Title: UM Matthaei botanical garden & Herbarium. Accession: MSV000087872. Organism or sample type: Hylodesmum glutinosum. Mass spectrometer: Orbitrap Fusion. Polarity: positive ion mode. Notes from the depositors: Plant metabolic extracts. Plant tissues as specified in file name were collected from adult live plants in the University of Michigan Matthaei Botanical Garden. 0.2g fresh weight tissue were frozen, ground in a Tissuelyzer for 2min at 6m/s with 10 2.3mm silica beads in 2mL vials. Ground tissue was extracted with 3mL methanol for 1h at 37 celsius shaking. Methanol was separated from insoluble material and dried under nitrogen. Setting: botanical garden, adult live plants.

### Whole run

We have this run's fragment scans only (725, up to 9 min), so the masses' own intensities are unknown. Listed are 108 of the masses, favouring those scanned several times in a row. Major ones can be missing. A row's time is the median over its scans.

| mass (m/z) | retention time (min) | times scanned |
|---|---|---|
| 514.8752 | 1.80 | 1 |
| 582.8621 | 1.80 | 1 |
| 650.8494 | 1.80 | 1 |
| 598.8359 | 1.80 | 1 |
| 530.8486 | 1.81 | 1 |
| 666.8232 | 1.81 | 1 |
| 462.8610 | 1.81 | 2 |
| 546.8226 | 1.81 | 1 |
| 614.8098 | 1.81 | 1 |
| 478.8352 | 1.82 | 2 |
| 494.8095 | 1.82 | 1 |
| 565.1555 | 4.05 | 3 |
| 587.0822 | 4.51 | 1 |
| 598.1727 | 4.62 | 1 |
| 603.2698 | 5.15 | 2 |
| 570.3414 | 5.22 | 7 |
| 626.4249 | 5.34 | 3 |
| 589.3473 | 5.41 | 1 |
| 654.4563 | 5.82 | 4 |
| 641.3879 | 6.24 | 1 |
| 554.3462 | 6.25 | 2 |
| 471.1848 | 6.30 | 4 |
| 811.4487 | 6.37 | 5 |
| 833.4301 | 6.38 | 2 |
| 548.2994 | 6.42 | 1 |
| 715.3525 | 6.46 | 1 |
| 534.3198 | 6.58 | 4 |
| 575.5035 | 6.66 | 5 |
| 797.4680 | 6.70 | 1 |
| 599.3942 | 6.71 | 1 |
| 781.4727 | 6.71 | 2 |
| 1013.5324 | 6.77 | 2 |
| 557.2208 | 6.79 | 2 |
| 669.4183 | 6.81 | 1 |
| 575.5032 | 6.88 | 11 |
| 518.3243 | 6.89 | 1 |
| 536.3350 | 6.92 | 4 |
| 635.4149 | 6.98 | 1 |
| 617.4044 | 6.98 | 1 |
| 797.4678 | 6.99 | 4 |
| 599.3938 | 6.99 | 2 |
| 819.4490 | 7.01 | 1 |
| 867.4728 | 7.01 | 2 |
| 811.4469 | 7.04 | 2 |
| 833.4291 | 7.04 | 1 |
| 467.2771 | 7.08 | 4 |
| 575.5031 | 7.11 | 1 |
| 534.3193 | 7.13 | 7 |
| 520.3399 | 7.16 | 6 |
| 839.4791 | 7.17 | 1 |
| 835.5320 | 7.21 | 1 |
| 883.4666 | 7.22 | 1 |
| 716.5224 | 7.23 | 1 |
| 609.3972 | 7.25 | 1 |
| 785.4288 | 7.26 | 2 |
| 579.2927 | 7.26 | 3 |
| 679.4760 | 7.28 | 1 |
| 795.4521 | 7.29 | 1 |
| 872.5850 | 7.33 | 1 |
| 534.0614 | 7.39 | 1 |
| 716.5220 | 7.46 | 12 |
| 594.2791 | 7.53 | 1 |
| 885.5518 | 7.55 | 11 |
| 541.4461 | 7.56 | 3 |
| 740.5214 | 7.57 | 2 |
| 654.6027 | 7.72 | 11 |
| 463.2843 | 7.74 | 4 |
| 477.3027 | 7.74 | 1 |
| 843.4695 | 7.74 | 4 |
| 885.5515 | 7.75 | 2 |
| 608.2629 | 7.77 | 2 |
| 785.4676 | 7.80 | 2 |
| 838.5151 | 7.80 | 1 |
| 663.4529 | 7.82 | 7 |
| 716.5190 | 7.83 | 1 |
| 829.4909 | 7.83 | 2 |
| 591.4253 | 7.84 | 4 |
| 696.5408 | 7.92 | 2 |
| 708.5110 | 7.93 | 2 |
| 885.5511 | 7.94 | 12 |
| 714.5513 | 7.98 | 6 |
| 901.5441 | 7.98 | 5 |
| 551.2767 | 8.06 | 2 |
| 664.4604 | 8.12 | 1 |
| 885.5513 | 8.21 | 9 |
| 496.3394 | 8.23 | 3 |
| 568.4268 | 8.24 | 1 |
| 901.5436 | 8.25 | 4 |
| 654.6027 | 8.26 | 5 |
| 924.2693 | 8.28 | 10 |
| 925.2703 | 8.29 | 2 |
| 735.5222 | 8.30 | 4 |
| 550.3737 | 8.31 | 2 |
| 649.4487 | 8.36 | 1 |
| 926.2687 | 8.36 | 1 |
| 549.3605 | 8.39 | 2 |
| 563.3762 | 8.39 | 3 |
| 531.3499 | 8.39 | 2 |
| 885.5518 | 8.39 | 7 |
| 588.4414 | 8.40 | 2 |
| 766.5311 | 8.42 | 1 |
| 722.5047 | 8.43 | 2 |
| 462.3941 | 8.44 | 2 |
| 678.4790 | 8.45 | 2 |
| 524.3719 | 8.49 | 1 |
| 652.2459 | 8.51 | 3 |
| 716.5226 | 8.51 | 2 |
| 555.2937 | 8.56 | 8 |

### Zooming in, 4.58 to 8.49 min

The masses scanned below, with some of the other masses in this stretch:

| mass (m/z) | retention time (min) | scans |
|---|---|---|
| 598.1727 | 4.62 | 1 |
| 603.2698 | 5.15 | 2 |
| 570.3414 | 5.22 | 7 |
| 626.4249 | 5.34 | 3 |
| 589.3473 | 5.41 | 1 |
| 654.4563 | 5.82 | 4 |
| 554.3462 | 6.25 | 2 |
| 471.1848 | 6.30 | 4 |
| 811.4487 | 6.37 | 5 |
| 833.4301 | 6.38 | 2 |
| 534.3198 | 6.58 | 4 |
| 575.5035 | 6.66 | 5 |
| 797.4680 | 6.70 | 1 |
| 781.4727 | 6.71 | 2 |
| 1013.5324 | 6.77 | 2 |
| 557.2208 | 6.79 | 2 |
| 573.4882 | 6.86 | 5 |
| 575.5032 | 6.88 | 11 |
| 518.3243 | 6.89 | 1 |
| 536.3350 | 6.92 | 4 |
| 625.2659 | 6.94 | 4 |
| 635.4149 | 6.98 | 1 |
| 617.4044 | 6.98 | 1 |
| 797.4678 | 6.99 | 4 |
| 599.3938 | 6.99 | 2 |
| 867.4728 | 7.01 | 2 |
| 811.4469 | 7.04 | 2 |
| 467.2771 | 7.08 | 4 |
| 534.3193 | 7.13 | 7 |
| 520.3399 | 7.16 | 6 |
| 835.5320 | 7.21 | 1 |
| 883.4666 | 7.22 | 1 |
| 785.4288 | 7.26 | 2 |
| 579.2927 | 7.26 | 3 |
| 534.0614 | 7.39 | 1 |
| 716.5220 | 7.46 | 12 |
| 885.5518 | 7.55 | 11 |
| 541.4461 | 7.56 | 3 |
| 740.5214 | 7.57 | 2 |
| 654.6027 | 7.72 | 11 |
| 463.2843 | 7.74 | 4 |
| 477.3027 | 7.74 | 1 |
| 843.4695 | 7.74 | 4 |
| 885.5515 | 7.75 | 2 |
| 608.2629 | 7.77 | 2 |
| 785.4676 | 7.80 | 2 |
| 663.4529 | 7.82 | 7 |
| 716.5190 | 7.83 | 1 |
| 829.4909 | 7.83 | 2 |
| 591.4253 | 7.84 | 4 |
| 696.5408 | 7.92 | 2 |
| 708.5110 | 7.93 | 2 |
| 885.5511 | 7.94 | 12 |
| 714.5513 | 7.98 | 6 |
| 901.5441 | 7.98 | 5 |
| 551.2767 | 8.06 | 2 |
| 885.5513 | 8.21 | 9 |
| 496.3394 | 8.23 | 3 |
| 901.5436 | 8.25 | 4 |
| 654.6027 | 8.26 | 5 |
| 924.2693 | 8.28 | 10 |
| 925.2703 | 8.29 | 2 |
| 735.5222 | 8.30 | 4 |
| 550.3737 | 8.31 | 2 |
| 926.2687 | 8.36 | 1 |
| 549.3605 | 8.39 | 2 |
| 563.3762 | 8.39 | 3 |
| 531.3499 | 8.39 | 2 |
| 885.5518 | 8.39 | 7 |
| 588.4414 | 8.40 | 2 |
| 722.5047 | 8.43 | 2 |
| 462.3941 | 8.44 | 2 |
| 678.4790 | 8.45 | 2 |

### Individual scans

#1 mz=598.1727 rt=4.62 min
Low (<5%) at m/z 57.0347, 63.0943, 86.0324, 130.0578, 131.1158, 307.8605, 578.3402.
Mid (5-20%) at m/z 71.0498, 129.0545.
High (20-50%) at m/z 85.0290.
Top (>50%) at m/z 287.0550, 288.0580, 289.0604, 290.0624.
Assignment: Small ions: 85.0290 C4H5O2+, 71.0498 C4H7O+. Ranked ion formulas (unconfirmed): C30H32NO10S+ 0.13.

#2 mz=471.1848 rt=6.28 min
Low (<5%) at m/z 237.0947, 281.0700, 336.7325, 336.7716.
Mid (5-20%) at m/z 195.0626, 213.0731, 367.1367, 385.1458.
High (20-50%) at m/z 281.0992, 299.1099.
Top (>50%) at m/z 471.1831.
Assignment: Assigned product ions: 299.1099 C12H20NaO7+, 281.0992 C12H18NaO6+. Likely CC(O)CC(=O)OC(C)CC(=O)OC(C)CC(=O)OC(C)CC(=O)OC(C)CC(=O)O (C20H32O11, [M+Na]+). Confidence 0.78.
Structure candidates for C20H32O11 [M+Na]+, most likely first: CC(O)CC(=O)OC(C)CC(=O)OC(C)CC(=O)OC(C)CC(=O)OC(C)CC(=O)O, p=0.78; other, p=0.22

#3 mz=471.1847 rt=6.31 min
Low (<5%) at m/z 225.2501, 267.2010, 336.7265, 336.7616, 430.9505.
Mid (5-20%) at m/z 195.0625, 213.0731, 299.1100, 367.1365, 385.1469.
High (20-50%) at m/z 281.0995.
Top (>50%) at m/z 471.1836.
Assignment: Assigned ions: 367.1365 C16H24NaO8+, 299.1100 C12H20NaO7+, 281.0995 C12H18NaO6+. Likely CC(O)CC(=O)OC(C)CC(=O)OC(C)CC(=O)OC(C)CC(=O)OC(C)CC(=O)O (C20H32O11, [M+Na]+). Confidence 0.78. Class: Carboxylic acids and derivatives.
Structure candidates for C20H32O11 [M+Na]+, most likely first: CC(O)CC(=O)OC(C)CC(=O)OC(C)CC(=O)OC(C)CC(=O)OC(C)CC(=O)O, p=0.78; other, p=0.22

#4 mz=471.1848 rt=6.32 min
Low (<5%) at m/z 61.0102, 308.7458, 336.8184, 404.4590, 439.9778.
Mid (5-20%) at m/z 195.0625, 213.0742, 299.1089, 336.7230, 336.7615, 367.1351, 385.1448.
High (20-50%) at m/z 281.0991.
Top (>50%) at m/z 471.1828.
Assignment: C20H32NaO11+; most likely C20H32O11 as [M+Na]+. No structure assigned. Another ion of the same compound would help confirm this. Confidence 0.79.

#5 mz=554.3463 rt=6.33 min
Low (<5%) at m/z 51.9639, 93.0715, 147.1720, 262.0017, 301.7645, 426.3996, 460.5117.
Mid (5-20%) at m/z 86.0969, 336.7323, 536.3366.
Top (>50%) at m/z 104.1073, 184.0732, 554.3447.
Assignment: Assigned ions: 536.3366 C26H51NO8P+, 184.0732 C5H15NO4P+, 104.1073 C5H14NO+. Tentatively the lipid PC 18:0;O (C26H52NO9P, [M+H]+). Confidence 0.90.

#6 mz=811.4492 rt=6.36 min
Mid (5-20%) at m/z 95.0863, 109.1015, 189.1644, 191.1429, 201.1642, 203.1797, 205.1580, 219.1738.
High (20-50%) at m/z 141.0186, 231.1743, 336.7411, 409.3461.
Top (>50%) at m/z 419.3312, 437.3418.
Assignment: Fragment formulas: 437.3418 C30H45O2+, 419.3312 C30H43O+. C42H67O15+; most likely C42H66O15 as [M+H]+. No structure assigned. Confidence 0.86.

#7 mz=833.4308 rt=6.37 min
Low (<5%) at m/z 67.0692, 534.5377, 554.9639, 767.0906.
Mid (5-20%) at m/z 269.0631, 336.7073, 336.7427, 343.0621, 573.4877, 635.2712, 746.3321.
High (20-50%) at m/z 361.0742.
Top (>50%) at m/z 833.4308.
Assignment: Appears at about the same time as scan 6, and together they fit one molecule, C42H66O15, as [M+H]+ there and [M+Na]+ here. So this ion is probably C42H66NaO15+.
Structure candidates for C42H66O15 [M+Na]+, most likely first: CC1(C)CCC2(C(=O)O)CCC3(C)C(=CCC4C5(C)CCC(OC6OC(C(=O)O)C(O)C(O)C6OC6OC(CO)C(O)C(O)C6O)C(C)(CO)C5CCC43C)C2C1, p=0.11; CC1(C)CCC2(C(=O)OC3OC(CO)C(O)C(OC4OC(C(=O)O)C(O)C(O)C4O)C3O)CCC3(C)C(=CCC4C5(C)CCC(O)C(C)(CO)C5CCC43C)C2C1, p=0.04; Azukisaponin III, CC1(C(=O)O)CCC2(C)CCC3(C)C(=CCC4C5(C)CCC(OC6OC(C(=O)O)C(O)C(O)C6OC6OC(CO)C(O)C(O)C6O)C(C)(CO)C5CCC43C)C2C1, p=0.04; other, p=0.81

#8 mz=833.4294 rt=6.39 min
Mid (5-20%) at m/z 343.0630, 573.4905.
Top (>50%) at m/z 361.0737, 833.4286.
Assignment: Comes out with scan 6, and together they fit one molecule, C42H66O15, as [M+H]+ there and [M+Na]+ here. Peaks explained: 361.0737 C12H18NaO11+, 343.0630 C12H16NaO10+. Tentatively CC1(C)CCC2(C(=O)O)CCC3(C)C(=CCC4C5(C)CCC(OC6OC(C(=O)O)C(O)C(O)C6OC6OC(CO)C(O)C(O)C6O)C(C)(CO)C5CCC43C)C2C1 or a related isomer (C42H66O15, [M+Na]+). Confidence 0.52.
Structure candidates for C42H66O15 [M+Na]+, most likely first: CC1(C)CCC2(C(=O)O)CCC3(C)C(=CCC4C5(C)CCC(OC6OC(C(=O)O)C(O)C(O)C6OC6OC(CO)C(O)C(O)C6O)C(C)(CO)C5CCC43C)C2C1, p=0.06; Azukisaponin III, CC1(C(=O)O)CCC2(C)CCC3(C)C(=CCC4C5(C)CCC(OC6OC(C(=O)O)C(O)C(O)C6OC6OC(CO)C(O)C(O)C6O)C(C)(CO)C5CCC43C)C2C1, p=0.06; other, p=0.88

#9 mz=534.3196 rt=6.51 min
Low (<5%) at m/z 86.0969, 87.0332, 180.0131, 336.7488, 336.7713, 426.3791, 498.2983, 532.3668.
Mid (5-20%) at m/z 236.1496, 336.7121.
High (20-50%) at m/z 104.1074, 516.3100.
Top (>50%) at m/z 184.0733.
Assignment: Precursor loses H2O to 516.3100. Assigned ions: 516.3100 C26H47NO7P+, 498.2983 C26H45NO6P+, 236.1496 C10H22NO5+, 184.0733 C5H15NO4P+, 104.1074 C5H14NO+, 86.0969 C5H12N+. Likely the lipid PC 18:2 (C26H48NO8P, [M+H]+). Confidence 0.85.

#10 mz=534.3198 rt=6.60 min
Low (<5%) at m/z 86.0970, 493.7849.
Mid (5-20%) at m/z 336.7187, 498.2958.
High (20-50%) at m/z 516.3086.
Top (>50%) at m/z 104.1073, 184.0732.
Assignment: Precursor loses H2O to 516.3086. Assigned product ions: 516.3086 C26H47NO7P+, 498.2958 C26H45NO6P+, 184.0732 C5H15NO4P+, 104.1073 C5H14NO+, 86.0970 C5H12N+. Likely the lipid PC 18:2 (C26H48NO8P, [M+H]+). Confidence 0.87.

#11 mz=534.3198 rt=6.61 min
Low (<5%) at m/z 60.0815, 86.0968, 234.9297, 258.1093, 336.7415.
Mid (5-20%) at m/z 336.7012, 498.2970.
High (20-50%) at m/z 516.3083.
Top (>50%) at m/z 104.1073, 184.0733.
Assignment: Precursor loses H2O to 516.3083. Fragments: 516.3083 C26H47NO7P+, 184.0733 C5H15NO4P+, 104.1073 C5H14NO+. Likely the lipid PC 18:2 (C26H48NO8P, [M+H]+). Confidence 0.87.

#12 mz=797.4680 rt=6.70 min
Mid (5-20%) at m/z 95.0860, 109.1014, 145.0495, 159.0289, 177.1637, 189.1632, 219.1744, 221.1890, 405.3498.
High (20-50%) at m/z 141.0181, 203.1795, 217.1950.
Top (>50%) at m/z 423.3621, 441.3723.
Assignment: Assigned product ions: 441.3723 C30H49O2+, 423.3621 C30H47O+. Tentatively Soyasaponin III, CC1(C)CC(O)C2(C)CCC3(C)C(=CCC4C5(C)CCC(OC6OC(C(=O)O)C(O)C(O)C6OC6OC(CO)C(O)C(O)C6O)C(C)(CO)C5CCC43C)C2C1 or a related isomer (C42H68O14, [M+H]+). Confidence 0.52.
Structure candidates for C42H68O14 [M+H]+, most likely first: Soyasaponin III, CC1(C)CC(O)C2(C)CCC3(C)C(=CCC4C5(C)CCC(OC6OC(C(=O)O)C(O)C(O)C6OC6OC(CO)C(O)C(O)C6O)C(C)(CO)C5CCC43C)C2C1, p=0.29; other, p=0.71

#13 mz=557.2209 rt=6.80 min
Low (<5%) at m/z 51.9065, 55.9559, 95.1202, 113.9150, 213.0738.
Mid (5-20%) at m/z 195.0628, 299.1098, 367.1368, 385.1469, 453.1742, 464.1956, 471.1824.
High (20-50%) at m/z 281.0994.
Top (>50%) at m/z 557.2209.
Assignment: Fragment formulas: 385.1469 C16H26NaO9+, 367.1368 C16H24NaO8+, 299.1098 C12H20NaO7+, 281.0994 C12H18NaO6+. Likely CC(O)CC(=O)OC(C)CC(=O)OC(C)CC(=O)OC(C)CC(=O)OC(C)CC(=O)OC(C)CC(=O)O (C24H38O13, [M+Na]+). Confidence 0.79.
Structure candidates for C24H38O13 [M+Na]+, most likely first: CC(O)CC(=O)OC(C)CC(=O)OC(C)CC(=O)OC(C)CC(=O)OC(C)CC(=O)OC(C)CC(=O)O, p=0.79; other, p=0.21

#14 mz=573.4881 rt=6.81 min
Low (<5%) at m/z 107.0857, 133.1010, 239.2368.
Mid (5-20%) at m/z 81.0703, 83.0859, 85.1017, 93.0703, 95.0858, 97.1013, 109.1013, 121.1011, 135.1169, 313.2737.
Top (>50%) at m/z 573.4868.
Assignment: Assigned ions: 313.2737 C19H37O3+, 95.0858 C7H11+. Best ion formula, uncertain: C37H65O4+.

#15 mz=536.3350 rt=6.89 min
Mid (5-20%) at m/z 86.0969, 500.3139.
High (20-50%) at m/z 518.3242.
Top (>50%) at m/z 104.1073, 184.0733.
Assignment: Precursor loses H2O to 518.3242, 2 H2O to 500.3139. Peaks explained: 518.3242 C26H49NO7P+, 500.3139 C26H47NO6P+, 184.0733 C5H15NO4P+, 104.1073 C5H14NO+, 86.0969 C5H12N+. Tentatively the lipid LPC 18:2;O (C26H50NO8P, [M+H]+). Confidence 0.95.

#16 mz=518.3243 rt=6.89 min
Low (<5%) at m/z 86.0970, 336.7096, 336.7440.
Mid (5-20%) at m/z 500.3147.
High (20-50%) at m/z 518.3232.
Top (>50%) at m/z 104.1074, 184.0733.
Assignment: Appears at about the same time as scan 15, and together they fit one molecule, C26H50NO8P, as [M+H]+ there and [M+H-H2O]+ here. Without that clue: Assigned ions: 500.3147 C26H47NO6P+, 184.0733 C5H15NO4P+, 104.1074 C5H14NO+, 86.0970 C5H12N+. LPC 18:3, C26H48NO7P, [M+H]+; lysophosphatidylcholine by its class-specific fragments.

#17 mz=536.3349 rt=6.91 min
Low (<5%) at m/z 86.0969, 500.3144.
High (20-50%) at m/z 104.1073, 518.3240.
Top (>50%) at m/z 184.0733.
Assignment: Precursor loses H2O to 518.3240. Peaks explained: 518.3240 C26H49NO7P+, 500.3144 C26H47NO6P+, 184.0733 C5H15NO4P+, 104.1073 C5H14NO+. Tentatively the lipid LPC 18:2;O (C26H50NO8P, [M+H]+). Confidence 0.94.

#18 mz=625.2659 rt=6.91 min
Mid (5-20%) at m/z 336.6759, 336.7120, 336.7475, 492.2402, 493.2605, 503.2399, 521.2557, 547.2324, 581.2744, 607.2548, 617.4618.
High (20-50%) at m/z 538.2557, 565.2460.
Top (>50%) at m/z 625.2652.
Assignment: Precursor loses H2O to 607.2548, CO2 to 581.2744, C2H4O2 to 565.2460. Assigned product ions: 607.2548 C35H35N4O6+, 581.2744 C34H37N4O5+, 565.2460 C33H33N4O5+. Best ion formula, uncertain: C35H37N4O7+. Confidence 0.74.

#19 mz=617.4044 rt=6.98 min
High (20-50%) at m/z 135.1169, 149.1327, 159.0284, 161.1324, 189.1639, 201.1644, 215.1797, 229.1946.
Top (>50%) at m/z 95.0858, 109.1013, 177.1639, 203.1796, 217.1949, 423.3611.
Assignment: Fragments: 423.3611 C30H47O+, 217.1949 C16H25+, 203.1796 C15H23+, 177.1639 C13H21+, 109.1013 C8H13+, 95.0858 C7H11+. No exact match. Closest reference: a known compound, CC(=O)OCC1(C)C(OC(C)=O)CCC2(C)CC3CCC4C(=CC(=O)C5C(C)(C)C(OC(C)=O)CCC45C)CC3(C)CC21 ([M+H]+ 599.3942), shifted by +18.0106 (+H2O). That gives C36H57O8+. Reads as water added: a hydrated form, or a less dehydrated ion of the same compound. The formula is firmer than the structure.

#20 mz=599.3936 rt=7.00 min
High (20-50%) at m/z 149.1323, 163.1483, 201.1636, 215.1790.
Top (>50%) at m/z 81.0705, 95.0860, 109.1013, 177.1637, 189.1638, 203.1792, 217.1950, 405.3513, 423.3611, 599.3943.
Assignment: Assigned ions: 203.1792 C15H23+, 95.0860 C7H11+. The ion is C36H55O7+. Confidence 1.00.

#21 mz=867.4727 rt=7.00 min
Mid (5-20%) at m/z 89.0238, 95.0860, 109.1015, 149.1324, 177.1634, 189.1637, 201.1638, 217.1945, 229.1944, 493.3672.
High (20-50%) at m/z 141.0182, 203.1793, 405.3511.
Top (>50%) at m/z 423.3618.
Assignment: Fragment formulas: 423.3618 C30H47O+, 141.0182 C6H5O4+. The ion is C45H71O16+. Confidence 0.93.

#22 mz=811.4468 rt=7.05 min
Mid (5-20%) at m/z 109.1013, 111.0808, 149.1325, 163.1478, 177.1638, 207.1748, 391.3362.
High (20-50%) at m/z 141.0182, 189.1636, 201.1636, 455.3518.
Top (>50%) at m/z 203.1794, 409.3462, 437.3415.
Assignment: Assigned ions: 437.3415 C30H45O2+, 409.3462 C29H45O+, 203.1794 C15H23+. C42H67O15+; most likely C42H66O15 as [M+H]+. No structure assigned. Confidence 0.99.

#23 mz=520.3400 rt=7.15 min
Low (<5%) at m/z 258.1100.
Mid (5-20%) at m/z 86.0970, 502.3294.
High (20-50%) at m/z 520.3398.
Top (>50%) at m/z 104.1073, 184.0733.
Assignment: Assigned ions: 502.3294 C26H49NO6P+, 184.0733 C5H15NO4P+, 104.1073 C5H14NO+, 86.0970 C5H12N+. lysophosphatidylcholine; LPC 18:2; C26H50NO7P; [M+H]+.

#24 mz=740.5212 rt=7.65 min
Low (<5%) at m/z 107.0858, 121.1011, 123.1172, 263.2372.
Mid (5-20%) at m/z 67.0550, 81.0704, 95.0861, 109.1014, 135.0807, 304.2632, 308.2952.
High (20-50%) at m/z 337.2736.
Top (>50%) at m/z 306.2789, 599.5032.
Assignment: Peaks explained: 599.5032 C39H67O4+, 337.2736 C21H37O3+, 308.2952 C20H38NO+, 306.2789 C20H36NO+, 135.0807 C9H11O+, 81.0704 C6H9+. phosphatidylethanolamine; PE 36:4; C41H74NO8P; [M+H]+.

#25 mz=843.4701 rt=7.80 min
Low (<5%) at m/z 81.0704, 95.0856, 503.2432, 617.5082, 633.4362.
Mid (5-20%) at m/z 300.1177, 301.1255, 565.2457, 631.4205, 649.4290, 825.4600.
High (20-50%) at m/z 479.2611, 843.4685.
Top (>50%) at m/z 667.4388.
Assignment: Precursor loses C6H8O6 to 667.4388. Best ion formula, uncertain: C45H72KO12+. Another ion of the same compound would help confirm this. Confidence 0.61.

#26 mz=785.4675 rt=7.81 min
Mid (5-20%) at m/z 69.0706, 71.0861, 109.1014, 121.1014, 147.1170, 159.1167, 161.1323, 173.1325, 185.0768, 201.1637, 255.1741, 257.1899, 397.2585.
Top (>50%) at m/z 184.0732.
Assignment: Small ions: 173.1325 C13H17+, 161.1323 C12H17+, 159.1167 C12H15+, 147.1170 C11H15+, 109.1014 C8H13+.

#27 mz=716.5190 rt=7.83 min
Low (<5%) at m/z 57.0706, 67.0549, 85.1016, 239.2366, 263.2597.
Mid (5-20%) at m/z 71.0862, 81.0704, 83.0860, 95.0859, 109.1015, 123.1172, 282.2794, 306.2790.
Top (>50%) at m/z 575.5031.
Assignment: Fragments: 575.5031 C37H67O4+, 306.2790 C20H36NO+, 95.0859 C7H11+, 81.0704 C6H9+. phosphatidylethanolamine; PE 34:2; C39H74NO8P; [M+H]+.

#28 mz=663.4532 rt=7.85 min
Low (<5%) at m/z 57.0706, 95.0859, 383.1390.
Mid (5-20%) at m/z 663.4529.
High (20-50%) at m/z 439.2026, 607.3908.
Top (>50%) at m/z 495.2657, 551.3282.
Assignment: Assigned product ions: 607.3908 C38H56O4P+, 551.3282 C34H48O4P+, 495.2657 C30H40O4P+, 439.2026 C26H32O4P+. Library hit: Tris(2,4-di-tert-butylphenyl)phosphate; C42H63O4P; [M+H]+; CC(C)(C)c1cc(C(C)(C)C)ccc1OP(=O)(Oc1ccc(C(C)(C)C)cc1C(C)(C)C)Oc1ccc(C(C)(C)C)cc1C(C)(C)C. Regioisomers cannot be ruled out by MS2.

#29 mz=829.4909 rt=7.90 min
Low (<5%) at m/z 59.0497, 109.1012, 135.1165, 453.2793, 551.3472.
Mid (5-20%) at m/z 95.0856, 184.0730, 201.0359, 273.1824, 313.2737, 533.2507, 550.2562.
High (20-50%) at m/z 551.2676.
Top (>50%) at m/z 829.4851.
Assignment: Small ions: 135.1165 C10H15+, 109.1012 C8H13+, 95.0856 C7H11+, 59.0497 C3H7O+.

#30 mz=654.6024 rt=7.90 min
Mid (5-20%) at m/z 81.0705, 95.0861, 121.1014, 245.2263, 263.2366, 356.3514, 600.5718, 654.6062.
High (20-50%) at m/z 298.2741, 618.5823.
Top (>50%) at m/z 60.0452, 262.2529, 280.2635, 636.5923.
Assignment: Assigned product ions: 636.5923 C40H78NO4+, 618.5823 C40H76NO3+, 298.2741 C18H36NO2+, 280.2635 C18H34NO+, 262.2529 C18H32N+, 60.0452 C2H6NO+. C40H80NO5+; most likely C40H79NO5 as [M+H]+. No structure assigned. Confidence 1.00.

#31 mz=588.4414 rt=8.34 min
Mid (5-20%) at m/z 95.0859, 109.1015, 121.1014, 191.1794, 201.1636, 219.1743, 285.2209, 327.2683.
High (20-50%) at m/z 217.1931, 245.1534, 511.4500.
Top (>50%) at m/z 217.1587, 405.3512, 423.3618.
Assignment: C39H58NO3+; most likely C39H54O3 as [M+NH4]+. No structure assigned. Confidence 0.82.

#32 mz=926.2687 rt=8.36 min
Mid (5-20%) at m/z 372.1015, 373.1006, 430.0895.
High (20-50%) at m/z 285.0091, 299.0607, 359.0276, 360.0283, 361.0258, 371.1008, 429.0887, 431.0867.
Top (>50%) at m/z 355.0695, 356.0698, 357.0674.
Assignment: Likely siloxane background ion. Confidence 0.95.

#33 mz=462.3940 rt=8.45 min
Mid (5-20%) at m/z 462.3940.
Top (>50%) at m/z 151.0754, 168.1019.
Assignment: Assigned ions: 168.1019 C9H14NO2+, 151.0754 C9H11O2+. Tentatively CCCCCCCCCCCCCCCCCCCC(=O)NCCc1ccc(O)c(OC)c1 or a related isomer (C29H51NO3, [M+H]+). The candidate was generated in silico. Confidence 0.55.

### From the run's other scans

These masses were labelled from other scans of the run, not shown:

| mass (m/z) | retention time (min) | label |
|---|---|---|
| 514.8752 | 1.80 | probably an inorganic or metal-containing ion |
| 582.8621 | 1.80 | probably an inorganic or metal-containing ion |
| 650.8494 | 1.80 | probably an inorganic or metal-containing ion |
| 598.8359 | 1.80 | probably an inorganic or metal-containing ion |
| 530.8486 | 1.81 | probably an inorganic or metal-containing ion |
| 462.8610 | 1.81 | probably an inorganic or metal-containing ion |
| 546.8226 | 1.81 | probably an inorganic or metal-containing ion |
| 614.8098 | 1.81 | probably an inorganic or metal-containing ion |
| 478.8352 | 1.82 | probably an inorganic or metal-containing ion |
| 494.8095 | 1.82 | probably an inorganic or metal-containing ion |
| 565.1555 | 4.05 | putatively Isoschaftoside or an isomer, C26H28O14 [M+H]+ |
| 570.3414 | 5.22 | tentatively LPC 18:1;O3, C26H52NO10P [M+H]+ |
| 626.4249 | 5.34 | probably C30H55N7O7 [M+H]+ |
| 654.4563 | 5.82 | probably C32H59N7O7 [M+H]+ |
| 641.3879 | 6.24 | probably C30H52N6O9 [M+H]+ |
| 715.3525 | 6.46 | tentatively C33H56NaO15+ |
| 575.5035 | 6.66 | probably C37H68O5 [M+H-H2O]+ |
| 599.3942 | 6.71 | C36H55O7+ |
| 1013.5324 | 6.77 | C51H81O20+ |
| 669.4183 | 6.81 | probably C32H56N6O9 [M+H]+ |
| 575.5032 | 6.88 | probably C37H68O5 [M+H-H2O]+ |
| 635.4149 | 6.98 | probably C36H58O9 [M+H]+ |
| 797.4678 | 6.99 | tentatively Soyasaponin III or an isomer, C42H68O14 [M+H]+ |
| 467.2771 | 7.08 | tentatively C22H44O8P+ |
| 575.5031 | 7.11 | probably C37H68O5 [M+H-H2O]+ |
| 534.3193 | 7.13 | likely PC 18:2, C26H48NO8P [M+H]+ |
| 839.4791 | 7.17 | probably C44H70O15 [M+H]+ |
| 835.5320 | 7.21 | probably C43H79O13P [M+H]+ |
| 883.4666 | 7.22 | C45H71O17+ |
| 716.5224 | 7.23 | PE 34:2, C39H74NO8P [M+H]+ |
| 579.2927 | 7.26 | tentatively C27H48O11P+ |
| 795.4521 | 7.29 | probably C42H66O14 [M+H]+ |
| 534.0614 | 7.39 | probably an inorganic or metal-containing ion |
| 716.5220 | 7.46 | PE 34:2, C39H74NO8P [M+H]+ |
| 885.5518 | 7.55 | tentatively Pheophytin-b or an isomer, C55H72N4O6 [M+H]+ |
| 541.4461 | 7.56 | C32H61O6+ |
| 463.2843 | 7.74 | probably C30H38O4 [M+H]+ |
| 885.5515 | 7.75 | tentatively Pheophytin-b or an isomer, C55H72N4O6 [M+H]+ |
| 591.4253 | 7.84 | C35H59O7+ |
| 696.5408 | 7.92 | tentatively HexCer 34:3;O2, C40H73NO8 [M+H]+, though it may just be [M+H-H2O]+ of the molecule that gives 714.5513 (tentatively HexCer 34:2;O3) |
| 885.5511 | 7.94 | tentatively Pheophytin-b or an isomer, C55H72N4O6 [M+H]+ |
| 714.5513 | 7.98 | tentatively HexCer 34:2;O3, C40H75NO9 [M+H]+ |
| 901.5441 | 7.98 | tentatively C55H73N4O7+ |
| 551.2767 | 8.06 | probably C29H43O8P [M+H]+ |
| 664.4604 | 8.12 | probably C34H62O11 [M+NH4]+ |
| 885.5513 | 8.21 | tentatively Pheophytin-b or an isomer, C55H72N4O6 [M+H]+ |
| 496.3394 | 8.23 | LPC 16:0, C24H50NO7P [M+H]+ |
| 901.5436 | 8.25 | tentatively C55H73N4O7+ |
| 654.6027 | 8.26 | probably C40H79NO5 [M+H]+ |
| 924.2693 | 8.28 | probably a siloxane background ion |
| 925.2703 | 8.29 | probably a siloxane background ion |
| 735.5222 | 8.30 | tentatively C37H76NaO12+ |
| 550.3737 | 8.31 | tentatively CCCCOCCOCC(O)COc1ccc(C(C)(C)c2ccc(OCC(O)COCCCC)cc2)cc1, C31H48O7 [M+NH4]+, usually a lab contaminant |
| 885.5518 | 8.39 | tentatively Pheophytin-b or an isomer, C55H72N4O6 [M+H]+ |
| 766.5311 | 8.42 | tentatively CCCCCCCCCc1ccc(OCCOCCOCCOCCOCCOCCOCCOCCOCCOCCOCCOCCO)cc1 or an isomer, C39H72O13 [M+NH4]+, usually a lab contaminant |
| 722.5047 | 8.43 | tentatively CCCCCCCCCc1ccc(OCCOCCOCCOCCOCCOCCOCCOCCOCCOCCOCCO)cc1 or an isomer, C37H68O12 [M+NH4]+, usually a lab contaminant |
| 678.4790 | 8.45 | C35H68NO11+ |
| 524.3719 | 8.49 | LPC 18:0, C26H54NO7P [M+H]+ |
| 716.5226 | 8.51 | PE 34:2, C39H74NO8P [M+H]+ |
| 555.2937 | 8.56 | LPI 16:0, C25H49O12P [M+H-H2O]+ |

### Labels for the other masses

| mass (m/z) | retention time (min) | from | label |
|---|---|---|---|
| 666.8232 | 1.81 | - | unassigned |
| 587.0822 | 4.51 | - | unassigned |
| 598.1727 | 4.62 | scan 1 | unassigned |
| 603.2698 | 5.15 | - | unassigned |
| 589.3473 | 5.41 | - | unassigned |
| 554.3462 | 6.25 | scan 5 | tentatively PC 18:0;O, C26H52NO9P [M+H]+ |
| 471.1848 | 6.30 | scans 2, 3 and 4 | likely CC(O)CC(=O)OC(C)CC(=O)OC(C)CC(=O)OC(C)CC(=O)OC(C)CC(=O)O, C20H32O11 [M+Na]+ |
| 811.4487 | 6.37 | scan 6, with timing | probably [M+H]+ of the molecule that gives 833.4301 (C42H66O15) |
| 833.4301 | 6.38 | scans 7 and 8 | tentatively CC1(C)CCC2(C(=O)O)CCC3(C)C(=CCC4C5(C)CCC(OC6OC(C(=O)O)C(O)C(O)C6OC6OC(CO)C(O)C(O)C6O)C(C)(CO)C5CCC43C)C2C1 or an isomer, C42H66O15 [M+Na]+ |
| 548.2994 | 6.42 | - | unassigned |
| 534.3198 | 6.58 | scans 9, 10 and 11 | likely PC 18:2, C26H48NO8P [M+H]+ |
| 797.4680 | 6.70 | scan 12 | tentatively Soyasaponin III or an isomer, C42H68O14 [M+H]+ |
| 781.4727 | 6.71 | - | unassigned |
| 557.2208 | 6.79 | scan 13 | likely CC(O)CC(=O)OC(C)CC(=O)OC(C)CC(=O)OC(C)CC(=O)OC(C)CC(=O)OC(C)CC(=O)O, C24H38O13 [M+Na]+, usually a lab contaminant |
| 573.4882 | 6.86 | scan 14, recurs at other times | tentatively C37H65O4+ (perhaps background, or a peak's tail) |
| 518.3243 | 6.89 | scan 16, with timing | LPC 18:3, C26H48NO7P [M+H]+, though it may just be [M+H-H2O]+ of the molecule that gives 536.3350 (tentatively LPC 18:2;O) |
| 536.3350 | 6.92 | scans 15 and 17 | tentatively LPC 18:2;O, C26H50NO8P [M+H]+ |
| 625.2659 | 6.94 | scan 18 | tentatively C35H37N4O7+ |
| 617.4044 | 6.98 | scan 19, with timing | probably [M+H-H2O]+ of the molecule that gives 635.4149 (C36H58O9) |
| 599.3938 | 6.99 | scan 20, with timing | probably [M+H-2H2O]+ of the molecule that gives 635.4149 (C36H58O9) |
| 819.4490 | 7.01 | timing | probably [M+Na]+ of the molecule that gives 797.4678 (tentatively Soyasaponin III or an isomer) |
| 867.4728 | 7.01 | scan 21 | C45H71O16+ |
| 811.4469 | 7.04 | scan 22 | probably C42H66O15 [M+H]+ |
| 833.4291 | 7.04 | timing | probably [M+Na]+ of the molecule that gives 811.4469 (C42H66O15) |
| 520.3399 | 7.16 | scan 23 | LPC 18:2, C26H50NO7P [M+H]+ |
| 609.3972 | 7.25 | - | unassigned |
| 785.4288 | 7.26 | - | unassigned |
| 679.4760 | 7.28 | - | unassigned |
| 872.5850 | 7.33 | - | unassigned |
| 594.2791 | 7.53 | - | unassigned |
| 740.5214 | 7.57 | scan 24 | PE 36:4, C41H74NO8P [M+H]+ |
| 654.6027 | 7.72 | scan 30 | probably C40H79NO5 [M+H]+ |
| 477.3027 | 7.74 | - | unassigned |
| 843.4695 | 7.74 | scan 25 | tentatively C45H72KO12+ |
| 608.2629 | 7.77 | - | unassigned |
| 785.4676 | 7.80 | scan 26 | unassigned |
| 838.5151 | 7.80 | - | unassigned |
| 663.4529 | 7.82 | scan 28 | putatively Tris(2,4-di-tert-butylphenyl)phosphate, C42H63O4P [M+H]+, usually a lab contaminant |
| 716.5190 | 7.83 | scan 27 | PE 34:2, C39H74NO8P [M+H]+ |
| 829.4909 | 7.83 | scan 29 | unassigned |
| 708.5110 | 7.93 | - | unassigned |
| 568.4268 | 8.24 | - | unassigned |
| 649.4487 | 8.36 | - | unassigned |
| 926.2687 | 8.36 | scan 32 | probably a siloxane background ion |
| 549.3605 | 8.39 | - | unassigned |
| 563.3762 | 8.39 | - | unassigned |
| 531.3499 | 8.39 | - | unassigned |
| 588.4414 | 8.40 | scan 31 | probably C39H54O3 [M+NH4]+ |
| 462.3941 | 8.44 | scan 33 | tentatively CCCCCCCCCCCCCCCCCCCC(=O)NCCc1ccc(O)c(OC)c1 or an isomer, C29H51NO3 [M+H]+ |
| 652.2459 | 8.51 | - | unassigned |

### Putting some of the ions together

- At 6.38 min, 2 masses probably come from one molecule, tentatively CC1(C)CCC2(C(=O)O)CCC3(C)C(=CCC4C5(C)CCC(OC6OC(C(=O)O)C(O)C(O)C6OC6OC(CO)C(O)C(O)C6O)C(C)(CO)C5CCC43C)C2C1 or an isomer (C42H66O15): 833.4301 [M+Na]+ and 811.4487 [M+H]+.
- At 6.98 min, 3 masses probably come from one molecule, C36H58O9: 635.4149 [M+H]+, 617.4044 [M+H-H2O]+ and 599.3938 [M+H-2H2O]+.
- At 6.99 min, 2 masses probably come from one molecule, tentatively Soyasaponin III or an isomer (C42H68O14): 797.4678 [M+H]+ and 819.4490 [M+Na]+.
- At 7.04 min, 2 masses probably come from one molecule, C42H66O15: 811.4469 [M+H]+ and 833.4291 [M+Na]+.